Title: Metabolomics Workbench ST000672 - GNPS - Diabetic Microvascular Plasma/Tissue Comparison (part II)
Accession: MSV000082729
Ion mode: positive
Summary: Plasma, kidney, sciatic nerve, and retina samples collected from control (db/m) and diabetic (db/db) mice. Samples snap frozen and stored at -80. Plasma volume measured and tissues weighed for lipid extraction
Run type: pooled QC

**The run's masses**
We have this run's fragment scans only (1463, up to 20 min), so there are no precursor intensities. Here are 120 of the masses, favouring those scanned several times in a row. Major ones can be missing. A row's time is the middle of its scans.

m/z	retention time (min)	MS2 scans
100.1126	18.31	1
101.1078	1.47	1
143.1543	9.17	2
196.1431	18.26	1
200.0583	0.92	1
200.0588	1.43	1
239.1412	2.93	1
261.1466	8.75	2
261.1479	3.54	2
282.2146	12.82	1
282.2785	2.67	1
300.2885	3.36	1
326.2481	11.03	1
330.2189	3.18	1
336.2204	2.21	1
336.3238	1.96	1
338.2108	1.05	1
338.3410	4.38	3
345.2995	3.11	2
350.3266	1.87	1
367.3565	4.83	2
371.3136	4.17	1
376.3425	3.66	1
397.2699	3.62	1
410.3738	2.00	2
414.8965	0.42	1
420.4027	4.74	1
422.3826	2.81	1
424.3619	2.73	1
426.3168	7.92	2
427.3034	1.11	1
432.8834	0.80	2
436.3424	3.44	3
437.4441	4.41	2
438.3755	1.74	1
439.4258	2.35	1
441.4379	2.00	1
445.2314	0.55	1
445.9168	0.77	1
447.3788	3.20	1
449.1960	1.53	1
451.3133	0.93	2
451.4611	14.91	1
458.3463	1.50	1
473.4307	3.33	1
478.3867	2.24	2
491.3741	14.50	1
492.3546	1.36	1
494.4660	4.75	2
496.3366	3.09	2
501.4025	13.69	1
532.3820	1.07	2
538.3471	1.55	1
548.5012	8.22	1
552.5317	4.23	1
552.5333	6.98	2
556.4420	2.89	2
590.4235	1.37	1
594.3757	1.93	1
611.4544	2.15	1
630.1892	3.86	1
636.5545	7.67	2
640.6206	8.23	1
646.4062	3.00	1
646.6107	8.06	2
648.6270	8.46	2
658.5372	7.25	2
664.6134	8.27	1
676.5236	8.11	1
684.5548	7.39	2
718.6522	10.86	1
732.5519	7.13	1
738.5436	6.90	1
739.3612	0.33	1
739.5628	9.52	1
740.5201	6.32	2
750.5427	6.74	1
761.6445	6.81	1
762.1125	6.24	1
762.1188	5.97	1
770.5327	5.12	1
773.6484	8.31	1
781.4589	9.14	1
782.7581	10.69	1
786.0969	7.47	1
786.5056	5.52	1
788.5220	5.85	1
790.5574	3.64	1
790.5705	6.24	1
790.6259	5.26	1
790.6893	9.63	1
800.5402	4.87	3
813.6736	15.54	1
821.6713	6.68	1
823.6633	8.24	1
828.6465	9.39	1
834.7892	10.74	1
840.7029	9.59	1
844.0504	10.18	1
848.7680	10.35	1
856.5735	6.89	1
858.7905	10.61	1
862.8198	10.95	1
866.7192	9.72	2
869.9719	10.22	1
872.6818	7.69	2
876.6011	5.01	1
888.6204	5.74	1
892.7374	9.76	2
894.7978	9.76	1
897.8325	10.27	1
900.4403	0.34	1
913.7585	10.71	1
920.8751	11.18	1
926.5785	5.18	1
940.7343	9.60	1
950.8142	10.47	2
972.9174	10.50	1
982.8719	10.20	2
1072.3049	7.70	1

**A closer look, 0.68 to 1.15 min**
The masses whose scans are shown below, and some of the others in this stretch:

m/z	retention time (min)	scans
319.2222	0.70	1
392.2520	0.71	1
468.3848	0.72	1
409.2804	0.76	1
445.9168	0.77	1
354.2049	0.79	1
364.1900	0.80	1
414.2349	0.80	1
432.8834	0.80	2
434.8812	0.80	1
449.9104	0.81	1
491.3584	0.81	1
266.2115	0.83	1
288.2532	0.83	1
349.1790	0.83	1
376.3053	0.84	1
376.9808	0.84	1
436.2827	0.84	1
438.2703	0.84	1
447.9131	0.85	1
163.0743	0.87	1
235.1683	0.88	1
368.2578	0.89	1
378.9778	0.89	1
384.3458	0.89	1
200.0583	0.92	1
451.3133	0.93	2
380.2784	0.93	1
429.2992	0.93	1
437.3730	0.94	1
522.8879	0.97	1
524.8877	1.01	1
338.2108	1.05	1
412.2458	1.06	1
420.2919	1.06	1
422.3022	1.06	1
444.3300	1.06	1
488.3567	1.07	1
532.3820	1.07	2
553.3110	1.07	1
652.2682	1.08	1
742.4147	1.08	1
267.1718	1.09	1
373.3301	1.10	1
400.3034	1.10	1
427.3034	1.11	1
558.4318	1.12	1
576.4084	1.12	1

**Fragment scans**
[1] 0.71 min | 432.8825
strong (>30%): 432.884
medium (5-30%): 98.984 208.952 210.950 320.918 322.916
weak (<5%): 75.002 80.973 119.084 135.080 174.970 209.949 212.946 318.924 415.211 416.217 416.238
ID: Reads as inorganic or metal-containing ion. Confidence 0.80.

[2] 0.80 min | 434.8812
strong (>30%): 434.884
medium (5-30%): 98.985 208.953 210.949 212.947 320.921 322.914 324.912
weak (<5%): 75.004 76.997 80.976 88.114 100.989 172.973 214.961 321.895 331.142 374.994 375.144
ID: Reads as inorganic or metal-containing ion. Confidence 0.80.

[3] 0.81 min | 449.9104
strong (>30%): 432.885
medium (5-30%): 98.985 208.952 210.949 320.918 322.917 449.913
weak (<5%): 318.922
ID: Reads as inorganic or metal-containing ion. Confidence 0.80.

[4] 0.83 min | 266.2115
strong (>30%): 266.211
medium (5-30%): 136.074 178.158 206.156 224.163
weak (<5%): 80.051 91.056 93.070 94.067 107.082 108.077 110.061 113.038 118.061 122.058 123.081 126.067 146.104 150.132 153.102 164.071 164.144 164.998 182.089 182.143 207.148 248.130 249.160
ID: Low-mass fragments fit 164.144 C11H18N+, 123.081 C8H11O+, 110.061 C6H8NO+, 93.070 C7H9+.

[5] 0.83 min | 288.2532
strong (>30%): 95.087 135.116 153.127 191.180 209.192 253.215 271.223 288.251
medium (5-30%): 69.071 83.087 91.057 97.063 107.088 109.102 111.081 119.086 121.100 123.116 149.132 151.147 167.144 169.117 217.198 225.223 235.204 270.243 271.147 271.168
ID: Ion formula C16H34NO3+; adduct and structure open. Confidence 0.95.
Peak formulas, by exact mass: 69.071 = C5H9+ | 109.102 = C8H13+ | 111.081 = C7H11O+ | 119.086 = C9H11+ | 121.100 = C9H13+ | 123.116 = C9H15+ | 135.116 = C10H15+ | 149.132 = C11H17+ | 151.147 = C11H19+ | 153.127 = C10H17O+ | 191.180 = C14H23+ | 253.215 = C16H29O2+ (H2O + NH3 lost) | 270.243 = C16H32NO2+ (H2O lost) | 288.251 = C16H34NO3+ precursor

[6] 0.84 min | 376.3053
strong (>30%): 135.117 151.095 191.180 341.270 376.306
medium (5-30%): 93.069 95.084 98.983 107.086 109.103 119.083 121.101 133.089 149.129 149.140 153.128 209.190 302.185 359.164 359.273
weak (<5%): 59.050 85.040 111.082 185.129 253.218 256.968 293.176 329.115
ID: Tentative composition C20H42NO5+. This ion alone may not settle the call. Confidence 0.68.
Peak formulas, by exact mass: 107.086 = C8H11+ | 121.101 = C9H13+ | 133.089 = C9H11N+• | 135.117 = C10H15+ | 153.128 = C10H17O+ | 191.180 = C14H23+ | 341.270 = C20H37O4+ (H2O + NH3 lost) | 376.306 = C20H42NO5+ precursor

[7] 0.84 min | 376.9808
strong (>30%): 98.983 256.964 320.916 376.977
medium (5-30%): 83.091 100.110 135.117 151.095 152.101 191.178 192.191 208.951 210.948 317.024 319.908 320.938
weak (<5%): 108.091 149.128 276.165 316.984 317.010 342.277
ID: Reads as inorganic or metal-containing ion. Confidence 0.80.

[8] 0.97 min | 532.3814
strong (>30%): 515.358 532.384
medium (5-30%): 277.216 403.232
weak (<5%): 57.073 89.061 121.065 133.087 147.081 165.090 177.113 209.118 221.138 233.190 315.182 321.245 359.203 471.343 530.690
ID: Likely CC(C)(C)CC(C)(C)c1ccc(OCCOCCOCCOCCOCCOCCOCCO)cc1 (C28H50O8, [M+NH4]+). Confidence 0.73. Likely class: Benzene and substituted derivatives.
Chance of each structure for C28H50O8 [M+NH4]+: CC(C)(C)CC(C)(C)c1ccc(OCCOCCOCCOCCOCCOCCOCCO)cc1, p=73% | CCCCCC(C)(C)c1ccc(OCCOCCOCCOCCOCCOCCOCCO)cc1, p=3% | not listed, p=24%
Peak formulas, by exact mass: 121.065 = C8H9O+ | 165.090 = C10H13O2+ | 209.118 = C12H17O3+ | 233.190 = C16H25O+ (*CCOc1ccc(C(C)(C)CC(C)(C)C)cc1) | 277.216 = C18H29O2+ (*CCOCCOc1ccc(C(C)(C)CC(C)(C)C)cc1) | 403.232 = C20H35O8+ (*c1ccc(OCCOCCOCCOCCOCCOCCOCCO)cc1) | 515.358 = C28H51O8+ (NH3 lost) | 532.384 = C28H54NO8+ precursor

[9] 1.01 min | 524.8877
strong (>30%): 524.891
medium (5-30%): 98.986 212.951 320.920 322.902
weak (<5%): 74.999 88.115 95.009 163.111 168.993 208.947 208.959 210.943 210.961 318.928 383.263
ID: Reads as inorganic or metal-containing ion. Confidence 0.65.

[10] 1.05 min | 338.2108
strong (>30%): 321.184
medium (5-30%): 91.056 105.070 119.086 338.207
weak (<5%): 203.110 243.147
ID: Ion formula C22H28NO2+; adduct and structure open. Confidence 1.00.
Peak formulas, by exact mass: 105.070 = C8H9+ | 119.086 = C9H11+ | 321.184 = C22H25O2+ (NH3 lost)

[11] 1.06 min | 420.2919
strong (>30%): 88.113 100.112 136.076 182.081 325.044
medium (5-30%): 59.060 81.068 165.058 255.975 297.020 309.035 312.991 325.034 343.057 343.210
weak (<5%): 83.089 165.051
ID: Low-mass fragments fit 100.112 C6H14N+, 88.113 C5H14N+, 59.060 C2H7N2+.

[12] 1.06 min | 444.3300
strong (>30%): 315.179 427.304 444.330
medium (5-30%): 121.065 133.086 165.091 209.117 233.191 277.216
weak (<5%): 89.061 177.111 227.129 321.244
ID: Likely CC(C)(C)CC(C)(C)c1ccc(OCCOCCOCCOCCOCCO)cc1 (C24H42O6, [M+NH4]+). Confidence 0.74.
Chance of each structure for C24H42O6 [M+NH4]+: CC(C)(C)CC(C)(C)c1ccc(OCCOCCOCCOCCOCCO)cc1, p=74% | CCCCCC(C)(C)c1ccc(OCCOCCOCCOCCOCCO)cc1, p=5% | not listed, p=21%
Peak formulas, by exact mass: 121.065 = C8H9O+ | 165.091 = C10H13O2+ | 209.117 = C12H17O3+ | 233.191 = C16H25O+ (*CCOc1ccc(C(C)(C)CC(C)(C)C)cc1) | 315.179 = C16H27O6+ (*c1ccc(OCCOCCOCCOCCOCCO)cc1) | 427.304 = C24H43O6+ (NH3 lost) | 444.330 = C24H46NO6+ precursor

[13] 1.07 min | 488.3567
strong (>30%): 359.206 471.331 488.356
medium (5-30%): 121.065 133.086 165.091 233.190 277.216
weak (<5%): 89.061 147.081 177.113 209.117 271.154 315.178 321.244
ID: [M+NH4]+ of C26H46O7; a weak lead is CC(C)(C)CC(C)(C)c1ccc(OCCOCCOCCOCCOCCOCCO)cc1 or something close to it. Confidence 0.53.
Chance of each structure for C26H46O7 [M+NH4]+: CC(C)(C)CC(C)(C)c1ccc(OCCOCCOCCOCCOCCOCCO)cc1, p=46% | not listed, p=54%
Peak formulas, by exact mass: 121.065 = C8H9O+ | 165.091 = C10H13O2+ | 209.117 = C12H17O3+ | 233.190 = C16H25O+ | 359.206 = C18H31O7+ (C8H19N lost) | 471.331 = C26H47O7+ (NH3 lost) | 488.356 = C26H50NO7+ precursor

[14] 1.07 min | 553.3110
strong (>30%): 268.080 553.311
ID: Elutes with scan 8, and together they fit one molecule, C28H50O8, as [M+NH4]+ there and [M+K]+ here. That would make the ion C28H50KO8+.

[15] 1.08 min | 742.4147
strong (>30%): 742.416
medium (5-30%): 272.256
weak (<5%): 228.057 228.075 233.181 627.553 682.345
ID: Best formula C41H50F3N9O as [M+H]+; not identified further.
Peak formulas, by exact mass: 272.256 = C12H30N7+ | 682.345 = C39H43F3N7O+ (C2H8N2 lost) | 742.416 = C41H51F3N9O+ precursor

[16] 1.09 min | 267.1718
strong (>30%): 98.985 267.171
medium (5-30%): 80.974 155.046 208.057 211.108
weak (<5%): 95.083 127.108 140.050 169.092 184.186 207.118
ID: [M+H]+ of C12H27O4P: Tributyl phosphate, CCCCOP(=O)(OCCCC)OCCCC. Confidence 0.91.
Chance of each structure for C12H27O4P [M+H]+: Tributyl phosphate, CCCCOP(=O)(OCCCC)OCCCC, p=91% | not listed, p=9%
Peak formulas, by exact mass: 80.974 = H2O3P+ (C12H26O lost) | 98.985 = H4O4P+ (C12H24 lost) | 155.046 = C4H12O4P+ (C8H16 lost) | 211.108 = C8H20O4P+ (*OP(=O)(OCCCC)OCCCC) | 267.171 = C12H28O4P+ precursor

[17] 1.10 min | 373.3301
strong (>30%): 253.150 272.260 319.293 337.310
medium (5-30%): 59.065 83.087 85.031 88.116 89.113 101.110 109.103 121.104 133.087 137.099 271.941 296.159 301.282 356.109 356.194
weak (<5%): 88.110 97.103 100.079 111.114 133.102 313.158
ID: Tentative composition C22H45O4+.

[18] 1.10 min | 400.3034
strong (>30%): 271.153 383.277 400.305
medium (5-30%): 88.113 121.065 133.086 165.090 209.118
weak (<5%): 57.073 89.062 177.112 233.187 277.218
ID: [M+NH4]+ of C22H38O5; best candidate, uncertain: Triton X-45(n=4), CC(C)(C)CC(C)(C)c1ccc(OCCOCCOCCOCCO)cc1. Confidence 0.69.
Chance of each structure for C22H38O5 [M+NH4]+: Triton X-45(n=4), CC(C)(C)CC(C)(C)c1ccc(OCCOCCOCCOCCO)cc1, p=69% | CCCCCC(C)(C)c1ccc(OCCOCCOCCOCCO)cc1, p=3% | not listed, p=28%
Peak formulas, by exact mass: 121.065 = C8H9O+ | 165.090 = C10H13O2+ | 209.118 = C12H17O3+ | 271.153 = C14H23O5+ (C8H19N lost) | 383.277 = C22H39O5+ (NH3 lost) | 400.305 = C22H42NO5+ precursor

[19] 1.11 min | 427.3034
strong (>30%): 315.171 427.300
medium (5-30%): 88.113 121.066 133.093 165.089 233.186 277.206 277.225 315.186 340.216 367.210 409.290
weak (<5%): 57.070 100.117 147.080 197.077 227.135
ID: Comes out with scan 12, and together they fit one molecule, C24H42O6, as [M+NH4]+ there and [M+H]+ here. Going by this scan only: Low-mass fragments fit 88.113 C5H14N+, 57.070 C4H9+.

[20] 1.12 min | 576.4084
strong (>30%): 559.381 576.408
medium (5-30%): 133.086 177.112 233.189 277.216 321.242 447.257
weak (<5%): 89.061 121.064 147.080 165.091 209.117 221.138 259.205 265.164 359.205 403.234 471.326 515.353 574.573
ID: Likely Anapoe-X-114, CC(C)(C)CC(C)(C)c1ccc(OCCOCCOCCOCCOCCOCCOCCOCCO)cc1 (C30H54O9, [M+NH4]+). Confidence 0.73. Likely class: Benzene and substituted derivatives.
Chance of each structure for C30H54O9 [M+NH4]+: Anapoe-X-114, CC(C)(C)CC(C)(C)c1ccc(OCCOCCOCCOCCOCCOCCOCCOCCO)cc1, p=73% | CCCCCCCCc1ccc(OCCOCCOCCOCCOCCOCCOCCOCCO)cc1, p=4% | not listed, p=23%
Peak formulas, by exact mass: 121.064 = C8H9O+ | 133.086 = C6H13O3+ (*CCOCCOCCO) | 165.091 = C10H13O2+ | 177.112 = C8H17O4+ (*CCOCCOCCOCCO) | 209.117 = C12H17O3+ | 233.189 = C16H25O+ (*CCOc1ccc(C(C)(C)CC(C)(C)C)cc1) | 277.216 = C18H29O2+ (*CCOCCOc1ccc(C(C)(C)CC(C)(C)C)cc1) | 447.257 = C22H39O9+ (*c1ccc(OCCOCCOCCOCCOCCOCCOCCOCCO)cc1) | 559.381 = C30H55O9+ (NH3 lost) | 576.408 = C30H58NO9+ precursor

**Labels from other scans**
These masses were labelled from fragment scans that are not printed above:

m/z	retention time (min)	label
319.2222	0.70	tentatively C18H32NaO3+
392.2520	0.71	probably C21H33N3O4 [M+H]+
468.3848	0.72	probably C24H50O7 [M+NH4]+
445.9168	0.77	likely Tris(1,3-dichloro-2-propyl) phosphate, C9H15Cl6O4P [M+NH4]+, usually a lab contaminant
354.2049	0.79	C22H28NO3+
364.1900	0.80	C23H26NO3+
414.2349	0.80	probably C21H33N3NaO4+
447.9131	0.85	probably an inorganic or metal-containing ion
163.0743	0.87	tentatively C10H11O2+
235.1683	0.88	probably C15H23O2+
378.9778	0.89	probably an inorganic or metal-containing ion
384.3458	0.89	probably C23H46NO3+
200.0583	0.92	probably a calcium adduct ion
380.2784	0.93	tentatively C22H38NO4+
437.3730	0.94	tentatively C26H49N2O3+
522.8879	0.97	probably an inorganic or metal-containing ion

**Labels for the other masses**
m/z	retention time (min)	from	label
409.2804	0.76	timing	probably [M+NH4]+ of the molecule that gives 392.2520 (C21H33N3O4)
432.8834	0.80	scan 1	probably an inorganic or metal-containing ion
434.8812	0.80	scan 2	probably an inorganic or metal-containing ion
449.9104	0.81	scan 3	probably an inorganic or metal-containing ion
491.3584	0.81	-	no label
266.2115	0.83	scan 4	no label
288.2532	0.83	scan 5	C16H34NO3+
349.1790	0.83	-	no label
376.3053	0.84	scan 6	tentatively C20H42NO5+
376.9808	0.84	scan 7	probably an inorganic or metal-containing ion
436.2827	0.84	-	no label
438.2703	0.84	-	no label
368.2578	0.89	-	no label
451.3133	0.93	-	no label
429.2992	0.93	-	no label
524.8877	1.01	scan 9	probably an inorganic or metal-containing ion
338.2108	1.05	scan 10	C22H28NO2+
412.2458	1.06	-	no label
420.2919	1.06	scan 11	no label
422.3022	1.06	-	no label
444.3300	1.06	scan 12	likely CC(C)(C)CC(C)(C)c1ccc(OCCOCCOCCOCCOCCO)cc1, C24H42O6 [M+NH4]+, usually a lab contaminant
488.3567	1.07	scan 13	tentatively CC(C)(C)CC(C)(C)c1ccc(OCCOCCOCCOCCOCCOCCO)cc1 or an isomer, C26H46O7 [M+NH4]+, usually a lab contaminant
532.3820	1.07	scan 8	likely CC(C)(C)CC(C)(C)c1ccc(OCCOCCOCCOCCOCCOCCOCCO)cc1, C28H50O8 [M+NH4]+, usually a lab contaminant
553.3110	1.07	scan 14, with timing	probably [M+K]+ of the molecule that gives 532.3820 (C28H50O8), usually a lab contaminant
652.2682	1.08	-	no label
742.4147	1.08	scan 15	probably C41H50F3N9O [M+H]+
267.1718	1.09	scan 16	Tributyl phosphate, C12H27O4P [M+H]+, usually a lab contaminant
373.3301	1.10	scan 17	tentatively C22H45O4+
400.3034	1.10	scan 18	tentatively Triton X-45(n=4), C22H38O5 [M+NH4]+, usually a lab contaminant
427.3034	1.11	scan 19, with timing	probably [M+H]+ of the molecule that gives 444.3300 (likely CC(C)(C)CC(C)(C)c1ccc(OCCOCCOCCOCCOCCO)cc1), usually a lab contaminant
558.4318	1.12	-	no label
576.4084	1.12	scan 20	likely Anapoe-X-114, C30H54O9 [M+NH4]+, usually a lab contaminant

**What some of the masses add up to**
- At 0.71 min, 2 masses probably come from one molecule, C21H33N3O4: 392.2520 [M+H]+ and 409.2804 [M+NH4]+.
- At 1.06 min, 2 masses probably come from one molecule, likely CC(C)(C)CC(C)(C)c1ccc(OCCOCCOCCOCCOCCO)cc1 (C24H42O6), usually a lab contaminant: 444.3300 [M+NH4]+ and 427.3034 [M+H]+.
- At 1.07 min, 2 masses probably come from one molecule, likely CC(C)(C)CC(C)(C)c1ccc(OCCOCCOCCOCCOCCOCCOCCO)cc1 (C28H50O8), usually a lab contaminant: 532.3820 [M+NH4]+ and 553.3110 [M+K]+.